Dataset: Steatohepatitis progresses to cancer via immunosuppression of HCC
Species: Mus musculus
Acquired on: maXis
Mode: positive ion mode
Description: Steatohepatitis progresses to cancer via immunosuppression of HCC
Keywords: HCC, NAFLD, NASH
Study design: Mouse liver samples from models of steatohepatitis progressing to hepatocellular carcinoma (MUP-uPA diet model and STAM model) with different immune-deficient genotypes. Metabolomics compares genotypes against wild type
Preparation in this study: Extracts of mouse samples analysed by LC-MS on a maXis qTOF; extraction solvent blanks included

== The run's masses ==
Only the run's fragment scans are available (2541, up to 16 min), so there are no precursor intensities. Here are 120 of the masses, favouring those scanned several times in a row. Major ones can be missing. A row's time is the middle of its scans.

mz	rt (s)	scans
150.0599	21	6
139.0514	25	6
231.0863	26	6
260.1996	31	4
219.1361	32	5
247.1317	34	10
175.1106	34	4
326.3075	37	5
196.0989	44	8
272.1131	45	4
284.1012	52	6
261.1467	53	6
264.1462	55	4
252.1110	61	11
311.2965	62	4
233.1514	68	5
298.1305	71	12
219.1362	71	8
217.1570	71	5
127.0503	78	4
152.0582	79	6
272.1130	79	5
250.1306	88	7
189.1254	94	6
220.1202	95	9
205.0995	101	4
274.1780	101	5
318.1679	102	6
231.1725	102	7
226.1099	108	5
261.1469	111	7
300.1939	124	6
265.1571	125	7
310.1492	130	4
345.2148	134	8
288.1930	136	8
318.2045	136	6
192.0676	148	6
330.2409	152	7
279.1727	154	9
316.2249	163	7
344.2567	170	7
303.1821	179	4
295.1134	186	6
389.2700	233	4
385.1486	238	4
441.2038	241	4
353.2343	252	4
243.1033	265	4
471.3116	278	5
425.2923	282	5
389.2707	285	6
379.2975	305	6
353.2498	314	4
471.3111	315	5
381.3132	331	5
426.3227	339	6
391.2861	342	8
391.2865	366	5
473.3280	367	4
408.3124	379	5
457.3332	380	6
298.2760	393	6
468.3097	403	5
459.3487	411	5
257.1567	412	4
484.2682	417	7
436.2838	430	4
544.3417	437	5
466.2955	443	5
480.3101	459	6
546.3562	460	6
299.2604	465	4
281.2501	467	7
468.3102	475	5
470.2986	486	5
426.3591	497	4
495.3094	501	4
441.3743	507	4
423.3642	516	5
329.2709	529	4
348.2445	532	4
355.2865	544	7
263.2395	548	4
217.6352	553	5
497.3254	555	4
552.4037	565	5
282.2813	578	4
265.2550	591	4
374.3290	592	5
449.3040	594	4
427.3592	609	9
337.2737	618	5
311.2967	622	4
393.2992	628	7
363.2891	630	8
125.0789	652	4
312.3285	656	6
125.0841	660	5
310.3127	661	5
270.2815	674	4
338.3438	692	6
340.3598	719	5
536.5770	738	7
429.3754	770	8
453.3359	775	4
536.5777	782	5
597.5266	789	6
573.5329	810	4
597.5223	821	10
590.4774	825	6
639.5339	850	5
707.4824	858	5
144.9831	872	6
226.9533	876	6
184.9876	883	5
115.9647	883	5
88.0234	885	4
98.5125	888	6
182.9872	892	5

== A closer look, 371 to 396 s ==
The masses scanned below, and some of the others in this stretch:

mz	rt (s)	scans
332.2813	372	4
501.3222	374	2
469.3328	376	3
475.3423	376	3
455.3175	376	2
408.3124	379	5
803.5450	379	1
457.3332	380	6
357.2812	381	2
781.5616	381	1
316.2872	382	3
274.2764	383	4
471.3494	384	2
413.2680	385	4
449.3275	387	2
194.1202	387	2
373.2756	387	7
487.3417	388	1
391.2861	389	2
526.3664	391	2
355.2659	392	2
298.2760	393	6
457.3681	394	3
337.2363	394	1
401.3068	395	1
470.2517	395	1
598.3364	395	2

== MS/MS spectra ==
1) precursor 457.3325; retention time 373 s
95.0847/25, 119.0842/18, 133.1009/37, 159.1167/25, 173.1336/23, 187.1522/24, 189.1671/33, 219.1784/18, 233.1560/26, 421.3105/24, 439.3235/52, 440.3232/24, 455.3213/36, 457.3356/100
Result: Composition C29H45O4+; not identified further.

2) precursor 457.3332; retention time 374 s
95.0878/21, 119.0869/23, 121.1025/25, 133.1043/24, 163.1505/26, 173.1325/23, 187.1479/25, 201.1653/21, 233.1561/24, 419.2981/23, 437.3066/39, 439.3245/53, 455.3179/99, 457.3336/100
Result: Composition C29H45O4+; not identified further.
Annotated peaks: 95.0878: C7H11+; 119.0869: C9H11+; 121.1025: C9H13+; 163.1505: C12H19+; 173.1325: C13H17+; 187.1479: C14H19+; 201.1653: C15H21+; 233.1561: C15H21O2+; 439.3245: C29H43O3+ (loss of H2O); 457.3336: precursor

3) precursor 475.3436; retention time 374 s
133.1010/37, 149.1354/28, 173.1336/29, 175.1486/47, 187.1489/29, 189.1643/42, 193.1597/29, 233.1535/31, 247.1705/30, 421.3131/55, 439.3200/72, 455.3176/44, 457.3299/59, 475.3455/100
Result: Likely formula C29H46O5 ([M+H]+, ion C29H47O5+).
Annotated peaks: 133.1010: C10H13+; 173.1336: C13H17+; 175.1486: C13H19+; 187.1489: C14H19+; 189.1643: C14H21+; 193.1597: C13H21O+; 233.1535: C15H21O2+; 247.1705: C16H23O2+; 421.3131: C29H41O2+ (loss of 3 H2O); 439.3200: C29H43O3+ (loss of 2 H2O); 457.3299: C29H45O4+ (loss of H2O); 475.3455: precursor

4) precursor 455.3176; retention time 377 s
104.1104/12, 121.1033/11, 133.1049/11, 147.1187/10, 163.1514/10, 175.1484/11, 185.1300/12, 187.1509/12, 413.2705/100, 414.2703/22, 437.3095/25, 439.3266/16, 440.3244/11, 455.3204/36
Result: Tentative composition C29H43O4+.
Annotated peaks: 121.1033: C9H13+; 147.1187: C11H15+; 175.1484: C13H19+; 187.1509: C14H19+; 413.2705: C26H37O4+ (loss of C3H6); 437.3095: C29H41O3+ (loss of H2O); 455.3204: precursor

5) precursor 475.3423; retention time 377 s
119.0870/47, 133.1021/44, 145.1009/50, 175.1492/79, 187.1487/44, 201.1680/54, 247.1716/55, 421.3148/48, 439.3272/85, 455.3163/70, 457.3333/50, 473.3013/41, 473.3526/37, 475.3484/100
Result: Tentative composition C29H47O5+.
Annotated peaks: 119.0870: C9H11+; 133.1021: C10H13+; 145.1009: C11H13+; 175.1492: C13H19+; 187.1487: C14H19+; 247.1716: C16H23O2+; 421.3148: C29H41O2+ (loss of 3 H2O); 439.3272: C29H43O3+ (loss of 2 H2O); 457.3333: C29H45O4+ (loss of H2O); 475.3484: precursor

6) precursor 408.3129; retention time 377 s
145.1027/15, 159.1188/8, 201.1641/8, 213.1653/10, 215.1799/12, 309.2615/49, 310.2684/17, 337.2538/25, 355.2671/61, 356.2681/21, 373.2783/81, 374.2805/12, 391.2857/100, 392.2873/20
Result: [M+NH4]+ of C24H38O4; probably 12-Ketolithocholic acid, CC(CCC(=O)O)C1CCC2C3CCC4CC(O)CCC4(C)C3CC(=O)C12C or a near isomer. Likely class: Steroids and steroid derivatives.
Annotated peaks: 145.1027: C11H13+; 159.1188: C12H15+; 201.1641: C15H21+; 213.1653: C16H21+; 215.1799: C16H23+; 309.2615: C23H33+; 337.2538: C24H33O+; 355.2671: C24H35O2+ (loss of 2 H2O + NH3); 373.2783: C24H37O3+ (loss of H2O + NH3); 391.2857: C24H39O4+ (loss of NH3)
Ranked candidates for C24H38O4 [M+NH4]+: 12-Ketolithocholic acid, CC(CCC(=O)O)C1CCC2C3CCC4CC(O)CCC4(C)C3CC(=O)C12C: 47%; 3a,7k-chenodeoxy-cholic-acid, CC(CCC(=O)O)C1CCC2C3C(=O)CC4CC(O)CCC4(C)C3CCC12C: 7%; 3beta-Hydroxy-11-oxo-5beta-cholan-24-oic Acid, CC(CCC(=O)O)C1CCC2C3CCC4CC(O)CCC4(C)C3C(=O)CC12C: 4%; CC(CCC(=O)O)C1CCC2C3CCC4CCCCC4(C)C3C(=O)C(O)C12C: 3%; none of these: 39%

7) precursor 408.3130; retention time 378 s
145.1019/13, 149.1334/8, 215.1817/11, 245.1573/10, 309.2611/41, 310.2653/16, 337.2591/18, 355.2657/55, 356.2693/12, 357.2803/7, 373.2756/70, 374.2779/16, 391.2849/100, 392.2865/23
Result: [M+NH4]+ of C24H38O4; probably 12-Ketolithocholic acid, CC(CCC(=O)O)C1CCC2C3CCC4CC(O)CCC4(C)C3CC(=O)C12C or a near isomer. Likely class: Steroids and steroid derivatives.
Annotated peaks: 145.1019: C11H13+; 149.1334: C11H17+; 215.1817: C16H23+; 309.2611: C23H33+; 355.2657: C24H35O2+ (loss of 2 H2O + NH3); 373.2756: C24H37O3+ (loss of H2O + NH3); 391.2849: C24H39O4+ (loss of NH3)
Ranked candidates for C24H38O4 [M+NH4]+: 12-Ketolithocholic acid, CC(CCC(=O)O)C1CCC2C3CCC4CC(O)CCC4(C)C3CC(=O)C12C: 48%; 3a,7k-chenodeoxy-cholic-acid, CC(CCC(=O)O)C1CCC2C3C(=O)CC4CC(O)CCC4(C)C3CCC12C: 7%; 3beta-Hydroxy-11-oxo-5beta-cholan-24-oic Acid, CC(CCC(=O)O)C1CCC2C3CCC4CC(O)CCC4(C)C3C(=O)CC12C: 4%; CC(CCC(=O)O)C1CCC2C3CCC4CCCCC4(C)C3C(=O)C(O)C12C: 3%; none of these: 38%

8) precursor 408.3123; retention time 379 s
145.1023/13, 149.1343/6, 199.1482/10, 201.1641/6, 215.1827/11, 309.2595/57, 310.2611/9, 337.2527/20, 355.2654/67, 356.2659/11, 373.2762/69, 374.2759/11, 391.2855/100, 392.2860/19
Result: [M+NH4]+ of C24H38O4; best candidate, uncertain: 12-Ketolithocholic acid, CC(CCC(=O)O)C1CCC2C3CCC4CC(O)CCC4(C)C3CC(=O)C12C. Likely class: Steroids and steroid derivatives.
Annotated peaks: 145.1023: C11H13+; 149.1343: C11H17+; 199.1482: C15H19+; 201.1641: C15H21+; 215.1827: C16H23+; 309.2595: C23H33+; 337.2527: C24H33O+; 355.2654: C24H35O2+ (loss of 2 H2O + NH3); 373.2762: C24H37O3+ (loss of H2O + NH3); 391.2855: C24H39O4+ (loss of NH3)
Ranked candidates for C24H38O4 [M+NH4]+: 12-Ketolithocholic acid, CC(CCC(=O)O)C1CCC2C3CCC4CC(O)CCC4(C)C3CC(=O)C12C: 56%; 7beta-Hydroxy-12-oxo-5beta-cholan-24-oic Acid, CC(CCC(=O)O)C1CCC2C3C(O)CC4CCCCC4(C)C3CC(=O)C12C: 7%; 3a,7k-chenodeoxy-cholic-acid, CC(CCC(=O)O)C1CCC2C3C(=O)CC4CC(O)CCC4(C)C3CCC12C: 6%; none of these: 31%

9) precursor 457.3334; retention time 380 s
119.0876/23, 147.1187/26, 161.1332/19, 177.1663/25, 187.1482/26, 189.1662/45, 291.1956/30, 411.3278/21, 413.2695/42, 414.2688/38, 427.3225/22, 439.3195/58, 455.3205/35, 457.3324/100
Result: Elutes with scan 3, and the two masses fit one molecule, C29H46O5, as [M+H]+ there and [M+H-H2O]+ here. So this ion is probably C29H45O4+.
Annotated peaks: 119.0876: C9H11+; 147.1187: C11H15+; 161.1332: C12H17+; 177.1663: C13H21+; 187.1482: C14H19+; 189.1662: C14H21+; 291.1956: C18H27O3+; 411.3278: C28H43O2+ (loss of CH2O2); 413.2695: C26H37O4+ (loss of C3H8); 427.3225: C28H43O3+ (loss of CH2O); 439.3195: C29H43O3+ (loss of H2O); 457.3324: precursor

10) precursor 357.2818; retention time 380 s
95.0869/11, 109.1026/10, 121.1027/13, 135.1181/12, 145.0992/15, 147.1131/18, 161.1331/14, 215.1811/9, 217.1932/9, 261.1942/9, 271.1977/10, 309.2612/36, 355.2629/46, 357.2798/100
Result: Composition C24H37O2+; not identified further. A better scan would help confirm this.

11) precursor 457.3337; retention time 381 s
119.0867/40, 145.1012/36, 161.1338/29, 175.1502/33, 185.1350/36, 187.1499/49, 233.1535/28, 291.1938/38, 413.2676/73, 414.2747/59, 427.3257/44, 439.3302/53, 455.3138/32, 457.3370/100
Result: Appears at about the same time as scan 3, and together they fit one molecule, C29H46O5, as [M+H]+ there and [M+H-H2O]+ here. So this ion is probably C29H45O4+.
Annotated peaks: 119.0867: C9H11+; 145.1012: C11H13+; 161.1338: C12H17+; 175.1502: C13H19+; 185.1350: C14H17+; 187.1499: C14H19+; 233.1535: C15H21O2+; 291.1938: C18H27O3+; 413.2676: C26H37O4+ (loss of C3H8); 427.3257: C28H43O3+ (loss of CH2O); 457.3370: precursor

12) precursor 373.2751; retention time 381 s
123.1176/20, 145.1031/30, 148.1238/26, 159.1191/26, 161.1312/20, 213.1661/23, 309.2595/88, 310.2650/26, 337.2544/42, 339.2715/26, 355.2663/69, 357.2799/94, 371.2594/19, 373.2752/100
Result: Composition C24H37O3+; not identified further. Likely class: Steroids and steroid derivatives.
Annotated peaks: 123.1176: C9H15+; 145.1031: C11H13+; 159.1191: C12H15+; 213.1661: C16H21+; 309.2595: C23H33+ (loss of CH2O2 + H2O); 337.2544: C24H33O+ (loss of 2 H2O); 355.2663: C24H35O2+ (loss of H2O); 373.2752: precursor

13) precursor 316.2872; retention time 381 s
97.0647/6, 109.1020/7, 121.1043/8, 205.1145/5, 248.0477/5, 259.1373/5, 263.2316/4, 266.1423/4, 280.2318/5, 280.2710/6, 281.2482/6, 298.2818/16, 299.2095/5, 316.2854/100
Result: Tentative composition C18H38NO3+. A better scan would help confirm this.

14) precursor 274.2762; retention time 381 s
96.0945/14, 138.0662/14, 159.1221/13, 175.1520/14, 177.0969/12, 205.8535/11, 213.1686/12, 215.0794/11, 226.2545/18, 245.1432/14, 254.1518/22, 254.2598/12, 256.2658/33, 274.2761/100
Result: Tentative composition C16H36NO2+.

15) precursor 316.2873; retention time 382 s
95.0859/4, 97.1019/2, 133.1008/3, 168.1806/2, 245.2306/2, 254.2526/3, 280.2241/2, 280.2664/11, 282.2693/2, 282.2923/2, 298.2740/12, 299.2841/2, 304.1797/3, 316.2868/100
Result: Tentative composition C18H38NO3+.
Annotated peaks: 95.0859: C7H11+; 97.1019: C7H13+; 133.1008: C10H13+; 280.2664: C18H34NO+ (loss of 2 H2O); 298.2740: C18H36NO2+ (loss of H2O); 316.2868: precursor

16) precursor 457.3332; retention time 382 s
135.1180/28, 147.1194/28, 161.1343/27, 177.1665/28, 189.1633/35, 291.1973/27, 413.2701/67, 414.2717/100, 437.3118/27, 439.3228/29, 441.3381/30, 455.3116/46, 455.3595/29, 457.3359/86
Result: Comes out with scan 3, and together they fit one molecule, C29H46O5, as [M+H]+ there and [M+H-H2O]+ here. The ion is then C29H45O4+.
Annotated peaks: 135.1180: C10H15+; 147.1194: C11H15+; 161.1343: C12H17+; 177.1665: C13H21+; 189.1633: C14H21+; 291.1973: C18H27O3+; 413.2701: C26H37O4+ (loss of C3H8); 439.3228: C29H43O3+ (loss of H2O); 457.3359: precursor
Ranked candidates for C29H44O4 [M+H]+: CC(C)=CCCC1=C2C(CC3(C)C2CC(O)C2C4(C)CCC(O)C(C)C4CCC23C)OC1=O: 21%; none of these: 79%

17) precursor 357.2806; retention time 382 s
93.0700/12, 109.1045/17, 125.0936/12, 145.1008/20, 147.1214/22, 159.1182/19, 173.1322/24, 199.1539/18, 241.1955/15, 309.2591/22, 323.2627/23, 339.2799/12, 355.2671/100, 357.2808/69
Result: Tentative composition C24H37O2+. Some main peaks are unassigned, so the spectrum may be mixed.

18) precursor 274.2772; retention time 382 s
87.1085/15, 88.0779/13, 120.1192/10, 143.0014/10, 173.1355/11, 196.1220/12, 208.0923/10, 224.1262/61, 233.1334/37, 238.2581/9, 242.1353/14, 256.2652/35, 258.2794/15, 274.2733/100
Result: Composition C16H36NO2+; not identified further. A better scan would help confirm this.

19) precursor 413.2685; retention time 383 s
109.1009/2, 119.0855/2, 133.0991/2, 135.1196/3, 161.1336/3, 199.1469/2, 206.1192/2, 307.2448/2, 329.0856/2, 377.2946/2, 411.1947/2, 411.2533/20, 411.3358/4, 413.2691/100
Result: Tentative composition C26H37O4+. May be an in-source fragment.

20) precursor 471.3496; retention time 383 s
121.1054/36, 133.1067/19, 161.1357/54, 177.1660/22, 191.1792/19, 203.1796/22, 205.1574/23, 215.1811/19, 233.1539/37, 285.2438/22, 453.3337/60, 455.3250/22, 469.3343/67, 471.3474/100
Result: Composition C30H47O4+; not identified further.

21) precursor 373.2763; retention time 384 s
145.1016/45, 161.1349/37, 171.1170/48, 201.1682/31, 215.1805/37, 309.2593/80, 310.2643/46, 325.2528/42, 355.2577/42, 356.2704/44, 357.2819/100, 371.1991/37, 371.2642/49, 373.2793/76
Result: Tentative composition C24H37O3+. May be an in-source fragment.
Annotated peaks: 145.1016: C11H13+; 161.1349: C12H17+; 171.1170: C13H15+; 215.1805: C16H23+; 309.2593: C23H33+ (loss of CH2O2 + H2O); 325.2528: C23H33O+ (loss of CH4O2); 373.2793: precursor

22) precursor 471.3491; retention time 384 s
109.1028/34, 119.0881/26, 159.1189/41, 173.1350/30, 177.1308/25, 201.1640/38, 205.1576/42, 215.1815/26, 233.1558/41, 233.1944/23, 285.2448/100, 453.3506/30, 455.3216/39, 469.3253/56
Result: Composition C30H47O4+; not identified further.
Annotated peaks: 109.1028: C8H13+; 159.1189: C12H15+; 173.1350: C13H17+; 201.1640: C15H21+; 205.1576: C14H21O+; 215.1815: C16H23+; 233.1558: C15H21O2+; 285.2448: C17H33O3+; 455.3216: C29H43O4+ (loss of CH4)

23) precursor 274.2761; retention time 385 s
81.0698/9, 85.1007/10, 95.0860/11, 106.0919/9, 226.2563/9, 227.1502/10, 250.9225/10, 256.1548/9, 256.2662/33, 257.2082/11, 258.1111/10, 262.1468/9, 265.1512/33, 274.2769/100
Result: Tentative composition C16H36NO2+.

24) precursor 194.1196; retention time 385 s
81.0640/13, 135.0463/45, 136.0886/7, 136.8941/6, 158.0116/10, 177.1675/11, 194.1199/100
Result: Composition C11H16NO2+; not identified further. A better scan would help confirm this.
Annotated peaks: 135.0463: C8H7O2+ (loss of C3H9N); 194.1199: precursor

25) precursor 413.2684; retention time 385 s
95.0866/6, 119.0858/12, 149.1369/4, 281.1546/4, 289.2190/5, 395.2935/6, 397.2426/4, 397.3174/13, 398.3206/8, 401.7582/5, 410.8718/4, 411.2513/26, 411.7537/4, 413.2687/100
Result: Low-mass fragments fit 95.0866 C7H11+.

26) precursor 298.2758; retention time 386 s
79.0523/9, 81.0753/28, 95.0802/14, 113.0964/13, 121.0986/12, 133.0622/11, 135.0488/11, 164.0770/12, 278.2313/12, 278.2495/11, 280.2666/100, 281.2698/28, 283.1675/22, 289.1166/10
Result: Composition C18H36NO2+; not identified further.

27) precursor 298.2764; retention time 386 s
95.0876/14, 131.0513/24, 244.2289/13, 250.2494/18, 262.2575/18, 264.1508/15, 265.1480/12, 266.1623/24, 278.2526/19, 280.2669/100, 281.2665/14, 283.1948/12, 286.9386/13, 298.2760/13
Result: Composition C18H36NO2+; not identified further.

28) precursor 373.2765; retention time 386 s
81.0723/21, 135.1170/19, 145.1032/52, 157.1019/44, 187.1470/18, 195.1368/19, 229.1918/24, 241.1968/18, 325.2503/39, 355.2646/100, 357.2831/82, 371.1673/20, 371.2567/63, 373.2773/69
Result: Tentative composition C24H37O3+. May be an in-source fragment.

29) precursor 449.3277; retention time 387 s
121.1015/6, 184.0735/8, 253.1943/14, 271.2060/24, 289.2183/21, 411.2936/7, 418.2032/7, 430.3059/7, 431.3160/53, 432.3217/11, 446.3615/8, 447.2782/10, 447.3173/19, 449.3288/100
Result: Tentative composition C27H45O5+.
Annotated peaks: 121.1015: C9H13+; 271.2060: C19H27O+; 289.2183: C19H29O2+; 431.3160: C27H43O4+ (loss of H2O); 449.3288: precursor
Ranked candidates for C27H44O5 [M+H]+: Paniculogenin, CC1COC2(OC3CC4C5CC(O)C6CC(O)CCC6(C)C5CCC4(C)C3C2C)C(O)C1: 10%; CC1COC(C2(O)OC3CC4C5CCC6CC(O)CCC6(C)C5CC(O)C4(C)C3C2C)C1: 7%; CC1C2C(CC3C4CCC5CC(O)CC(O)C5(C)C4CCC32C)OC12CCC(C)(O)CO2: 6%; C=C(CO)CCC1(O)OC2CC3C4CCC5CC(O)CCC5(C)C4CC(O)C3(C)C2C1C: 4%; none of these: 73%

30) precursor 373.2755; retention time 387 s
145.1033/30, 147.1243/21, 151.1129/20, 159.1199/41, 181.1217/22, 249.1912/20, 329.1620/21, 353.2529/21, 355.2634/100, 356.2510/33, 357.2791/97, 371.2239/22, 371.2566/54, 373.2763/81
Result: Tentative composition C24H37O3+. May be an in-source fragment.

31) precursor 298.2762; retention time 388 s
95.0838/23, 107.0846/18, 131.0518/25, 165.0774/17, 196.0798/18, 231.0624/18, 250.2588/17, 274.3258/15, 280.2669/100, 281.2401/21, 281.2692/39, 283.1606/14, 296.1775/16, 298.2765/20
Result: Composition C18H36NO2+; not identified further. Some main peaks are unassigned, so the spectrum may be mixed.

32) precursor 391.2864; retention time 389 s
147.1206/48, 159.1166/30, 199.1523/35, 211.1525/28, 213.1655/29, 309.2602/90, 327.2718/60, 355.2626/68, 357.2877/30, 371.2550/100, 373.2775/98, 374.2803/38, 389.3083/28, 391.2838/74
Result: Composition C24H39O4+; not identified further. Likely class: Steroids and steroid derivatives.
Annotated peaks: 159.1166: C12H15+; 213.1655: C16H21+; 309.2602: C23H33+; 327.2718: C23H35O+ (loss of CH2O2 + H2O); 355.2626: C24H35O2+ (loss of 2 H2O); 373.2775: C24H37O3+ (loss of H2O); 391.2838: precursor
Ranked candidates for C24H38O4 [M+H]+: 12-Ketolithocholic acid, CC(CCC(=O)O)C1CCC2C3CCC4CC(O)CCC4(C)C3CC(=O)C12C: 6%; 3a,7k-chenodeoxy-cholic-acid, CC(CCC(=O)O)C1CCC2C3C(=O)CC4CC(O)CCC4(C)C3CCC12C: 4%; 7beta-Hydroxy-12-oxo-5beta-cholan-24-oic Acid, CC(CCC(=O)O)C1CCC2C3C(O)CC4CCCCC4(C)C3CC(=O)C12C: 3%; none of these: 87%

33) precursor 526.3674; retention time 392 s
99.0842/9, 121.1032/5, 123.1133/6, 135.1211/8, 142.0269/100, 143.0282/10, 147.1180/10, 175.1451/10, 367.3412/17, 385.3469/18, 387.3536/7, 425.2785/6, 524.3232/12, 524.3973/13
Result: Tentative composition C29H53NO5P+. A better scan would help confirm this.
Annotated peaks: 121.1032: C9H13+; 142.0269: C2H9NO4P+; 147.1180: C11H15+; 367.3412: C27H43+; 385.3469: C27H45O+; 425.2785: C24H42O4P+
Ranked candidates for C29H49O5P [M+NH4]+: COP(=O)(O)C(=O)OC1CCC2(C)C(=CCC3C2CCC2(C)C(C(C)CCCC(C)C)CCC32)C1: 13%; none of these: 87%

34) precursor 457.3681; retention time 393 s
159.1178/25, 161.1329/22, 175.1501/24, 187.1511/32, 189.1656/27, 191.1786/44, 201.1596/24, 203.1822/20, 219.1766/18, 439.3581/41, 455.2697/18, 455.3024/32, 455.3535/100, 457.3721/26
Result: Likely formula C30H48O3 ([M+H]+, ion C30H49O3+).
Annotated peaks: 159.1178: C12H15+; 161.1329: C12H17+; 175.1501: C13H19+; 187.1511: C14H19+; 189.1656: C14H21+; 191.1786: C14H23+; 203.1822: C15H23+; 219.1766: C15H23O+; 439.3581: C30H47O2+ (loss of H2O); 457.3721: precursor

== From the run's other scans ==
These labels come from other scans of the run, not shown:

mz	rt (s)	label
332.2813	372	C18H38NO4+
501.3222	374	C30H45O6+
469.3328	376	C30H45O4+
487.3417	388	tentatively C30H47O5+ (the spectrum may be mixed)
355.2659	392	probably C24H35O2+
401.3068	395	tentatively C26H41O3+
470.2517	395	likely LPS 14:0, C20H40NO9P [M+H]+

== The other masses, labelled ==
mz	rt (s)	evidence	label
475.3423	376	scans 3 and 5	probably C29H46O5 [M+H]+
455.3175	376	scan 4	tentatively C29H43O4+
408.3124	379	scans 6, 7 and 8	likely 12-Ketolithocholic acid or an isomer, C24H38O4 [M+NH4]+
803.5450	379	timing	probably [2M+Na]+ of the molecule that gives 408.3124 (likely 12-Ketolithocholic acid or an isomer)
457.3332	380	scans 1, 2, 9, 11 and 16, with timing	probably [M+H-H2O]+ of the molecule that gives 475.3423 (C29H46O5)
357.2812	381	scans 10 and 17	probably C24H37O2+
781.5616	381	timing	probably [2M+H]+ of the molecule that gives 408.3124 (likely 12-Ketolithocholic acid or an isomer)
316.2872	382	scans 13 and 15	tentatively C18H38NO3+
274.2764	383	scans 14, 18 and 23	tentatively C16H36NO2+
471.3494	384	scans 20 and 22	probably C30H47O4+
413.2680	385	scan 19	tentatively C26H37O4+
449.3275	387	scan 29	tentatively C27H45O5+
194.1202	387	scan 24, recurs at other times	probably C11H16NO2+ (perhaps background, or a peak's tail)
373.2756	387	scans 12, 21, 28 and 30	C24H37O3+
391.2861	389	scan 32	C24H39O4+
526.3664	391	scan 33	tentatively C29H53NO5P+
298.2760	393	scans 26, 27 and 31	probably C18H36NO2+
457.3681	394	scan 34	probably C30H48O3 [M+H]+
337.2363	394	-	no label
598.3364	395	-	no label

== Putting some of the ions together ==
- At 376 s, 2 masses probably come from one molecule, C29H46O5: 475.3423 [M+H]+ and 457.3332 [M+H-H2O]+.
- At 379 s, 3 masses probably come from one molecule, likely 12-Ketolithocholic acid or an isomer (C24H38O4): 408.3124 [M+NH4]+, 781.5616 [2M+H]+ and 803.5450 [2M+Na]+.